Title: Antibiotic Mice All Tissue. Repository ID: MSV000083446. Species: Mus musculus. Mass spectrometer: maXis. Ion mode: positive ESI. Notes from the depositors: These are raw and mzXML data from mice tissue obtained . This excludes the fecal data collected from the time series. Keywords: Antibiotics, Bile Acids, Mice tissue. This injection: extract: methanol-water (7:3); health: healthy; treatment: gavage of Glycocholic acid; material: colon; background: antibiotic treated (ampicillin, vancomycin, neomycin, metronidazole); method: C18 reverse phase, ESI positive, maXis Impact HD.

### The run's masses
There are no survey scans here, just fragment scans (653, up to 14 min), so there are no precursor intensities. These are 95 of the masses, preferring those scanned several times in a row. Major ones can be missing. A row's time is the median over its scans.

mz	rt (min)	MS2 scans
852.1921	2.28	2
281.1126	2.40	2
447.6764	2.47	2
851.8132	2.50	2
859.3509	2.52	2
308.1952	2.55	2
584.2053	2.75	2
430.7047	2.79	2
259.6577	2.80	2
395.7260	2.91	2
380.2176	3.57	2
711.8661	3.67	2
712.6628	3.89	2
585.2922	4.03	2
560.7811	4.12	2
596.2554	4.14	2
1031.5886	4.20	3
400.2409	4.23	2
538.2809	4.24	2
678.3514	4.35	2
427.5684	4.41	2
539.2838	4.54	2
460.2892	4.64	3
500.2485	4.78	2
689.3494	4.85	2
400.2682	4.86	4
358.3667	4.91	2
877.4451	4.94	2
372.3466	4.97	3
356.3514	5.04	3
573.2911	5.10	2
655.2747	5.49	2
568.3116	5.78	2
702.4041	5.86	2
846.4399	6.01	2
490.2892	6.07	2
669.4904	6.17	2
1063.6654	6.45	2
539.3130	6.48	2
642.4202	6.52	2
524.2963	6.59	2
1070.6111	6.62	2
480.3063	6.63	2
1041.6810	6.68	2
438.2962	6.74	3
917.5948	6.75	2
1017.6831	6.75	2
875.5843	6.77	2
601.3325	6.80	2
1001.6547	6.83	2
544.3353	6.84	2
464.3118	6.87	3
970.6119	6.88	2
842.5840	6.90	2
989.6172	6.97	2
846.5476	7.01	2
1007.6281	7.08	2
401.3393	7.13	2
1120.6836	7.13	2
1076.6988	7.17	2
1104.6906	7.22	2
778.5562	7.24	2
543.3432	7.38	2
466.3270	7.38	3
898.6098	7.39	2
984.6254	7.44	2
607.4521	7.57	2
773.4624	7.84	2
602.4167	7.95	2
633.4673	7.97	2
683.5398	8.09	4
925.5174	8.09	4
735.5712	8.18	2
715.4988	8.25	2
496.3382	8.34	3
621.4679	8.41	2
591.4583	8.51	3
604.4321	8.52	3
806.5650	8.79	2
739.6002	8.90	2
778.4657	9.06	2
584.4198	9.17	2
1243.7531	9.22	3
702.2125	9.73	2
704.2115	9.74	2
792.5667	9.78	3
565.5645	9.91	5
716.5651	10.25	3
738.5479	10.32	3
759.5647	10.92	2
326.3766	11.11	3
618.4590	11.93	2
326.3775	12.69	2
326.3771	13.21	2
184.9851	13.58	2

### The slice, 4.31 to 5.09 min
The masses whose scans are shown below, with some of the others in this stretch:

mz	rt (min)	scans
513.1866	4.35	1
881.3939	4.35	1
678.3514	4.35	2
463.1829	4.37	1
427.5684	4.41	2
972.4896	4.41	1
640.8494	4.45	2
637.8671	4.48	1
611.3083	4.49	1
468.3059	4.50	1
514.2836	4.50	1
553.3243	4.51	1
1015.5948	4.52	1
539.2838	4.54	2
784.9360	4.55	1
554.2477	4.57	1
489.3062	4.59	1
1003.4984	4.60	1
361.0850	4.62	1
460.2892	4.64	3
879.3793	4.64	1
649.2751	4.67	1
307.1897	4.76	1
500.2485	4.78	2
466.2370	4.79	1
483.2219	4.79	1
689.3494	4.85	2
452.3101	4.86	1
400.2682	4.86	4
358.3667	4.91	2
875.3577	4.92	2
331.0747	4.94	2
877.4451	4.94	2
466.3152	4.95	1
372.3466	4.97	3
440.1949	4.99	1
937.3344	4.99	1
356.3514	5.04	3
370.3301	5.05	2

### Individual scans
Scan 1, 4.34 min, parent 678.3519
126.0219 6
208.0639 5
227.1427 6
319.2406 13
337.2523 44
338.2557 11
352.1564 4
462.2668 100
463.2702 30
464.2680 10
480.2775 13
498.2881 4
Ion C32H56NO12S+, likely [M+H]+ of C32H55NO12S; structure open. Likely class: Steroids and steroid derivatives.
Peak formulas, by exact mass:
m/z 498.2881 C26H44NO6S+ (loss of C6H12O6)
m/z 464.2680 C22H42NO7S+
m/z 462.2668 C22H40NO9+
m/z 352.1564 C18H26NO4S+
m/z 337.2523 C24H33O+
m/z 319.2406 C24H31+
m/z 227.1427 C16H19O+
m/z 208.0639 C7H14NO4S+
m/z 126.0219 C2H8NO3S+
Structure candidates for C32H55NO12S [M+H]+, most likely first:
CC(CCC(=O)NCCS(=O)(=O)O)C1CCC2C3C(O)CC4CC(OC5OC(CO)C(O)C(O)C5O)CCC4(C)C3CC(O)C12C: 0.43
not listed: 0.57

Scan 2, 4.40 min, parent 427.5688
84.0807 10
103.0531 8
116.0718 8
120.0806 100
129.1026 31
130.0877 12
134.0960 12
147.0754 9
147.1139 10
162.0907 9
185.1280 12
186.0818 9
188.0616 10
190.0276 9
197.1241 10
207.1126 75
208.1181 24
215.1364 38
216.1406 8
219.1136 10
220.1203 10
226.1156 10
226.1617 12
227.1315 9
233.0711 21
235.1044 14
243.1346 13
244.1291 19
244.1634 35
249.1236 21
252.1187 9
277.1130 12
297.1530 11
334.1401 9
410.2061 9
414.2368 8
By mass alone: 134.0960 C9H12N+, 129.1026 C6H13N2O+, 120.0806 C8H10N+, 84.0807 C5H10N+. Commonly read as 120.0806 (phenylalanine immonium), though other structures fit.

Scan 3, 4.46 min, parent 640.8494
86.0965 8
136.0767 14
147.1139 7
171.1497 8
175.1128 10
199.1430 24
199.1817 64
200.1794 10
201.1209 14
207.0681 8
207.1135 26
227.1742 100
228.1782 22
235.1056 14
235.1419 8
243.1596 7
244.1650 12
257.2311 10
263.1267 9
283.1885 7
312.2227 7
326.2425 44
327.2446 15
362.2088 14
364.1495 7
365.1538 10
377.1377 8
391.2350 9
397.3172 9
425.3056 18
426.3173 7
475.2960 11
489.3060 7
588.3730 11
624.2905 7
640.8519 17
By mass alone: 171.1497 C9H19N2O+, 86.0965 C5H12N+.

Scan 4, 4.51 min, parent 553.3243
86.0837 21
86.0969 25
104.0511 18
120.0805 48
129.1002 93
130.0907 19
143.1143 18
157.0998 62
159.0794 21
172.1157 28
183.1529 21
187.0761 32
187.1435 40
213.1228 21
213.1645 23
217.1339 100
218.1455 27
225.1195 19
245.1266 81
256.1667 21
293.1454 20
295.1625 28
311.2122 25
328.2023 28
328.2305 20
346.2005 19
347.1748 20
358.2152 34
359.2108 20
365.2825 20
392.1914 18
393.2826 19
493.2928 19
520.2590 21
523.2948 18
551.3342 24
By mass alone: 120.0805 C8H10N+, 86.0969 C5H12N+. Commonly read as 120.0805 (phenylalanine immonium), 86.0969 (leucine or isoleucine immonium), though other structures fit.

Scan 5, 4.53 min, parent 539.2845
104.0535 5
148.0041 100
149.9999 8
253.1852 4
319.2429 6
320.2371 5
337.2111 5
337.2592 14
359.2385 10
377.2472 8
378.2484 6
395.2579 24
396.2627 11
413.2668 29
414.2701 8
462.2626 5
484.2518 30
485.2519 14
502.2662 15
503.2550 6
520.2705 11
[M+Na]+ of C26H45NO7S; a weak lead is Taurocholic acid, CC(CCC(=O)NCCS(=O)(=O)O)C1CCC2C3C(O)CC4CC(O)CCC4(C)C3CC(O)C12C or something close to it. What was isolated is the M+1 isotope of that ion.

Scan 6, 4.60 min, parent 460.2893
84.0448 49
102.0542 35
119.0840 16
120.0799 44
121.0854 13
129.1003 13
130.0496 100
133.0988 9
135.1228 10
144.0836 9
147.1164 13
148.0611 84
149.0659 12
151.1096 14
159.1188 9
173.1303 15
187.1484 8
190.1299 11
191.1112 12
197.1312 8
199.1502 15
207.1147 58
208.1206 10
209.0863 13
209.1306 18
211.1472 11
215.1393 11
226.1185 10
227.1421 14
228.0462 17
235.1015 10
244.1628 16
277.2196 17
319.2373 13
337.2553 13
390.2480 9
Ion formula probably C23H42NO8+. A better scan would help confirm this.
Peak formulas, by exact mass:
m/z 390.2480 C19H36NO7+ (loss of C4H6O)
m/z 227.1421 C16H19O+
m/z 226.1185 C12H18O4+•
m/z 211.1472 C16H19+
m/z 197.1312 C15H17+
m/z 187.1484 C14H19+
m/z 148.0611 C5H10NO4+
m/z 147.1164 C11H15+
m/z 130.0496 C5H8NO3+
m/z 120.0799 C8H10N+
m/z 102.0542 C4H8NO2+
m/z 84.0448 C4H6NO+

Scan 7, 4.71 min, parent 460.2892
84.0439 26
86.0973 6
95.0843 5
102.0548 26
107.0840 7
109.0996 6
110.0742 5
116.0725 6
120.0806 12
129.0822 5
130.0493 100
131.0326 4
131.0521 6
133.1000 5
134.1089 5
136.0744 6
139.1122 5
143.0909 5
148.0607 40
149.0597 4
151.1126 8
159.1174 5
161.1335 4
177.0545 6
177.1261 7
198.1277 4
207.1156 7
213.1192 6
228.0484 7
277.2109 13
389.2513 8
Ion formula probably C23H42NO8+. A better scan would help confirm this.
Peak formulas, by exact mass:
m/z 389.2513 C20H37O7+ (loss of C3H5NO)
m/z 207.1156 C16H15+
m/z 198.1277 C14H16N+
m/z 177.0545 C10H9O3+
m/z 159.1174 C12H15+
m/z 149.0597 C9H9O2+
m/z 148.0607 C5H10NO4+
m/z 139.1122 C9H15O+
m/z 130.0493 C5H8NO3+
m/z 120.0806 C8H10N+
m/z 102.0548 C4H8NO2+
m/z 86.0973 C5H12N+
m/z 84.0439 C4H6NO+
Structure candidates for C23H41NO8 [M+H]+, most likely first:
CCCCCCCC(=O)OCC(CN(CCC(=O)O)CC(=O)O)OC(=O)CCCCCC: 0.10
not listed: 0.90

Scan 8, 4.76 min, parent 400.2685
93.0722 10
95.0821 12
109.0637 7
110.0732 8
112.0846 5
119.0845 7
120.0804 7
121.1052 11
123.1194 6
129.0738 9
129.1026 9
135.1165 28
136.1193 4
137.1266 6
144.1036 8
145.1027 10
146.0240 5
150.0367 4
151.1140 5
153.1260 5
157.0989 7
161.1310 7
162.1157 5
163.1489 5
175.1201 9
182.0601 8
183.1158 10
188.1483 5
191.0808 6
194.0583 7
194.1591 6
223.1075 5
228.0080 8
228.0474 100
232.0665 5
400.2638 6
Ion formula probably C21H38NO6+. A better scan would help confirm this. Some main peaks are unassigned, so the spectrum may be mixed.

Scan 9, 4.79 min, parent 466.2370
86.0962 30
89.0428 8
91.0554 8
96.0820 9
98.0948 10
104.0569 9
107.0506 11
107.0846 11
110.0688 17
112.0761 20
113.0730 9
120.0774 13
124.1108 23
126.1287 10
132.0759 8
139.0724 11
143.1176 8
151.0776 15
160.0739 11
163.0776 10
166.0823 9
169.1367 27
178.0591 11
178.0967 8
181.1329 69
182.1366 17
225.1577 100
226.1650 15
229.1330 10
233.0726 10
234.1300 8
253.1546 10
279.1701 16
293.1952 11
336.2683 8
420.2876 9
Ion formula probably C23H36N3O5S+. A better scan would help confirm this.

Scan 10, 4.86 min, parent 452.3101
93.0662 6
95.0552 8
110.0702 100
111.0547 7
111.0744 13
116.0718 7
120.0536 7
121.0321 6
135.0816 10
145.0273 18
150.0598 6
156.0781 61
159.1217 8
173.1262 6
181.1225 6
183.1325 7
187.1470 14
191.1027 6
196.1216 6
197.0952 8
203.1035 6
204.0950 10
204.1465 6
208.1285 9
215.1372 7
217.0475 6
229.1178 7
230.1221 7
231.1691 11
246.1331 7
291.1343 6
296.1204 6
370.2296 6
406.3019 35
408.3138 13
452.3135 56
Ion formula probably C24H42N3O5+.
Peak formulas, by exact mass:
m/z 452.3135 precursor
m/z 246.1331 C11H20NO5+
m/z 231.1691 C11H23N2O3+
m/z 229.1178 C10H17N2O4+
m/z 208.1285 C7H18N3O4+
m/z 197.0952 C14H13O+
m/z 191.1027 C7H15N2O4+
m/z 187.1470 C14H19+
m/z 181.1225 C11H17O2+
m/z 145.0273 C9H5O2+
m/z 111.0547 C5H7N2O+
m/z 110.0702 C5H8N3+
m/z 93.0662 C2H9N2O2+
Structure candidates for C24H41N3O5 [M+H]+, most likely first:
O=C(O)CCCCCCCCCCCCCCCCC(=O)NC(Cc1cnc[nH]1)C(=O)O (in silico): 0.13
not listed: 0.87

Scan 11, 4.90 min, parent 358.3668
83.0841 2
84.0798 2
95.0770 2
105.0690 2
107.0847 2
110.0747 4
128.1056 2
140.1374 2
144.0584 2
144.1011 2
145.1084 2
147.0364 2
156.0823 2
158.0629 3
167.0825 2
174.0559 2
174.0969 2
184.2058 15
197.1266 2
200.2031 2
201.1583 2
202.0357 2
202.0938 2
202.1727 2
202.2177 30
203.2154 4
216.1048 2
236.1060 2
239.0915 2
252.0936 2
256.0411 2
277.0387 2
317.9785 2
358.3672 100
Ion formula probably C22H48NO2+.

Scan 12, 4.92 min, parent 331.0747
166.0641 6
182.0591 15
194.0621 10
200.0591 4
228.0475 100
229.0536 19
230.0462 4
Ion formula probably C16H15N2O4S+.
Peak formulas, by exact mass:
m/z 228.0475 C13H10NOS+ (loss of C3H5NO3)
m/z 182.0591 C12H8NO+ (loss of C4H7NO3S)
m/z 166.0641 C12H8N+ (loss of C4H7NO4S)

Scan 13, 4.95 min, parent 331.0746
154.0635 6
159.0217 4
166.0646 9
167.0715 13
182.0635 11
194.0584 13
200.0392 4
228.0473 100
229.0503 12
Ion formula probably C16H15N2O4S+.
Peak formulas, by exact mass:
m/z 228.0473 C13H10NOS+ (loss of C3H5NO3)
m/z 166.0646 C12H8N+ (loss of C4H7NO4S)
m/z 159.0217 C5H7N2O2S+ (loss of C11H8O2)

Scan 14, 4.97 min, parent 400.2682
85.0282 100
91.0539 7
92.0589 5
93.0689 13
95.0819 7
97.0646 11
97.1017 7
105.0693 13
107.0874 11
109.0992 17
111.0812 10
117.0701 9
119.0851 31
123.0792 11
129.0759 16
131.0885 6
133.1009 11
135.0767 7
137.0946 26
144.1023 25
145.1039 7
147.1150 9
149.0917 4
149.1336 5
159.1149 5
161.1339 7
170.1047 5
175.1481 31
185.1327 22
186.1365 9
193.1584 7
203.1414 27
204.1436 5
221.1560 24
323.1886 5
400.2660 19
Lipid: CAR 14:2;O2 (C21H37NO6, [M+H]+).
Peak formulas, by exact mass:
m/z 400.2660 precursor
m/z 193.1584 C13H21O+
m/z 185.1327 C14H17+
m/z 175.1481 C13H19+
m/z 144.1023 C7H14NO2+
m/z 133.1009 C10H13+
m/z 119.0851 C9H11+
m/z 117.0701 C9H9+
m/z 111.0812 C7H11O+
m/z 105.0693 C8H9+
m/z 97.1017 C7H13+
m/z 97.0646 C6H9O+
m/z 93.0689 C7H9+
m/z 91.0539 C7H7+
m/z 85.0282 C4H5O2+

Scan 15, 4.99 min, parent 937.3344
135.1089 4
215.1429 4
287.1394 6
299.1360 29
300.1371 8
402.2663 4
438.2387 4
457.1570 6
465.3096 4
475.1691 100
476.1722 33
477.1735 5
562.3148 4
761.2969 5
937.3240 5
[M+H]+ of C45H52N4O18; a weak lead is Bilirubin diglucuronide, C=CC1=C(C)C(=Cc2[nH]c(Cc3[nH]c(C=C4NC(=O)C(C)=C4C=C)c(C)c3CCC(=O)OC3OC(C(=O)O)C(O)C(O)C3O)c(CCC(=O)OC3OC(C(=O)O)C(O)C(O)C3O)c2C)NC1=O or something close to it. Likely class: Tetrapyrroles and derivatives.
Peak formulas, by exact mass:
m/z 937.3240 precursor
m/z 465.3096 C29H41N2O3+
m/z 438.2387 C25H32N3O4+
m/z 287.1394 C16H19N2O3+
m/z 215.1429 C15H19O+
Structure candidates for C45H52N4O18 [M+H]+, most likely first:
Bilirubin diglucuronide, C=CC1=C(C)C(=Cc2[nH]c(Cc3[nH]c(C=C4NC(=O)C(C)=C4C=C)c(C)c3CCC(=O)OC3OC(C(=O)O)C(O)C(O)C3O)c(CCC(=O)OC3OC(C(=O)O)C(O)C(O)C3O)c2C)NC1=O: 0.30
C=CC1=C(C)C(OC(=O)C2OC(O)C(O)C(O)C2O)=NC1=Cc1[nH]c(Cc2[nH]c(C=C3N=C(OC(=O)C4OC(O)C(O)C(O)C4O)C(C=C)=C3C)c(C)c2CCC(=O)O)c(CCC(=O)O)c1C: 0.04
not listed: 0.66

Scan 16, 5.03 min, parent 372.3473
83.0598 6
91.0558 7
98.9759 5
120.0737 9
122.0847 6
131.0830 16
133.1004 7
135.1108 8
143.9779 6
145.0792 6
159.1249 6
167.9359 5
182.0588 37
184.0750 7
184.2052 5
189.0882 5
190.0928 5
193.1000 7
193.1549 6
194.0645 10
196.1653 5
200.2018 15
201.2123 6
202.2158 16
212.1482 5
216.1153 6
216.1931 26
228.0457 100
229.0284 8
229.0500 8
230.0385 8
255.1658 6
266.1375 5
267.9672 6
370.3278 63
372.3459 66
Ion formula probably C22H46NO3+. A better scan would help confirm this. Some main peaks are unassigned, so the spectrum may be mixed.

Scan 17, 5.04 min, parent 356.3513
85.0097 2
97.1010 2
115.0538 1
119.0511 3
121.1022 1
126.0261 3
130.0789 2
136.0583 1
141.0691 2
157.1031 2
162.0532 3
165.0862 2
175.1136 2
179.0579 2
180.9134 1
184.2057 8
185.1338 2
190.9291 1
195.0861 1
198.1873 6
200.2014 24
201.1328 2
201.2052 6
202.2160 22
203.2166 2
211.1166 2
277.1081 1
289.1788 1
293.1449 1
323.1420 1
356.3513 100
Composition C22H46NO2+; not identified further. A better scan would help confirm this.
Peak formulas, by exact mass:
m/z 356.3513 precursor
m/z 202.2160 C12H28NO+ (loss of C10H18O)
m/z 200.2014 C12H26NO+ (loss of C10H20O)
m/z 184.2057 C12H26N+ (loss of C10H20O2)
m/z 97.1010 C7H13+

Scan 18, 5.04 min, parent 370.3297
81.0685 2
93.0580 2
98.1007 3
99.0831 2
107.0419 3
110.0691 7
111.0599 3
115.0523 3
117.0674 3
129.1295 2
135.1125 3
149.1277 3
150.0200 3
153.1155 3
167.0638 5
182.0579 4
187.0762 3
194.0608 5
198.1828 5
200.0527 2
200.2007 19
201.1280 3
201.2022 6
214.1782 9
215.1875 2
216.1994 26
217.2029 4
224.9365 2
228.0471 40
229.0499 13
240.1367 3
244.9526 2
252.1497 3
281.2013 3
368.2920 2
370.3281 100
By mass alone: 149.1277 C6H17N2O2+, 135.1125 C5H15N2O2+.

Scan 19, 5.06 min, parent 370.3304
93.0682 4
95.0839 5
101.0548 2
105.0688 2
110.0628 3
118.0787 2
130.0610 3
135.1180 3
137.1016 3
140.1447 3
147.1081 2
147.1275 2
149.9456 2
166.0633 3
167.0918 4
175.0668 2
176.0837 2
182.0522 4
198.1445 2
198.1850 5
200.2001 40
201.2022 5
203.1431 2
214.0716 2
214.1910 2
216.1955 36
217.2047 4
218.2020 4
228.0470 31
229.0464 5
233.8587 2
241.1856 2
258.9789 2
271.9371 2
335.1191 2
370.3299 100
Composition C22H44NO3+; not identified further.
Peak formulas, by exact mass:
m/z 370.3299 precursor
m/z 216.1955 C12H26NO2+ (loss of C10H18O)
m/z 203.1431 C14H19O+
m/z 200.2001 C12H26NO+ (loss of C10H18O2)
m/z 198.1850 C12H24NO+ (loss of C10H20O2)
m/z 105.0688 C8H9+

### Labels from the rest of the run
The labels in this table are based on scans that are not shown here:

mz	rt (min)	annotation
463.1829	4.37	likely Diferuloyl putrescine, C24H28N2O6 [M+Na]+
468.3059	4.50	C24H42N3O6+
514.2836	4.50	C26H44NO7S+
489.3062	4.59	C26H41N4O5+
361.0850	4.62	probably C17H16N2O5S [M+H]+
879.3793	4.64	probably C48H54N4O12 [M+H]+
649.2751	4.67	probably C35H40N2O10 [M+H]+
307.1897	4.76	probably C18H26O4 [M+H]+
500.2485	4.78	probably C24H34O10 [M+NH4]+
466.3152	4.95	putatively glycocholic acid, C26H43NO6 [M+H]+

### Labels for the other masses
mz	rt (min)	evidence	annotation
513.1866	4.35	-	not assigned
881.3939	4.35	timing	probably [2M+H]+ of the molecule that gives 463.1829 (likely Diferuloyl putrescine)
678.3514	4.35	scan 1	probably C32H55NO12S [M+H]+
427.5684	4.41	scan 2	not assigned
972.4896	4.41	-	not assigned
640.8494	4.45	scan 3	not assigned
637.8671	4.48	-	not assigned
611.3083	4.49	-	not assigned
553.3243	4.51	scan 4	not assigned
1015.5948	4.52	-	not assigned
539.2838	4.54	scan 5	perhaps an isotope peak of C26H45NNaO7S+
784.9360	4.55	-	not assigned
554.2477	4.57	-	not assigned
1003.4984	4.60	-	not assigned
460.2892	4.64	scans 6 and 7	tentatively C23H42NO8+
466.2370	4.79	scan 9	tentatively C23H36N3O5S+
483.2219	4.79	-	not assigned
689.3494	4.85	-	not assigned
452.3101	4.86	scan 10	tentatively C24H42N3O5+
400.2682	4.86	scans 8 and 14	CAR 14:2;O2, C21H37NO6 [M+H]+
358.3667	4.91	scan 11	tentatively C22H48NO2+
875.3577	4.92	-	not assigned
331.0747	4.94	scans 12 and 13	tentatively C16H15N2O4S+
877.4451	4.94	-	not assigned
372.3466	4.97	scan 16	tentatively C22H46NO3+ (the spectrum may be mixed)
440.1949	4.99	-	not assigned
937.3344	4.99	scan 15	tentatively Bilirubin diglucuronide or an isomer, C45H52N4O18 [M+H]+
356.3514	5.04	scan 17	probably C22H46NO2+
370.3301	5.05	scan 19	C22H44NO3+

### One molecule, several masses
- At 4.37 min, 2 masses probably come from one molecule, likely Diferuloyl putrescine (C24H28N2O6): 463.1829 [M+Na]+ and 881.3939 [2M+H]+.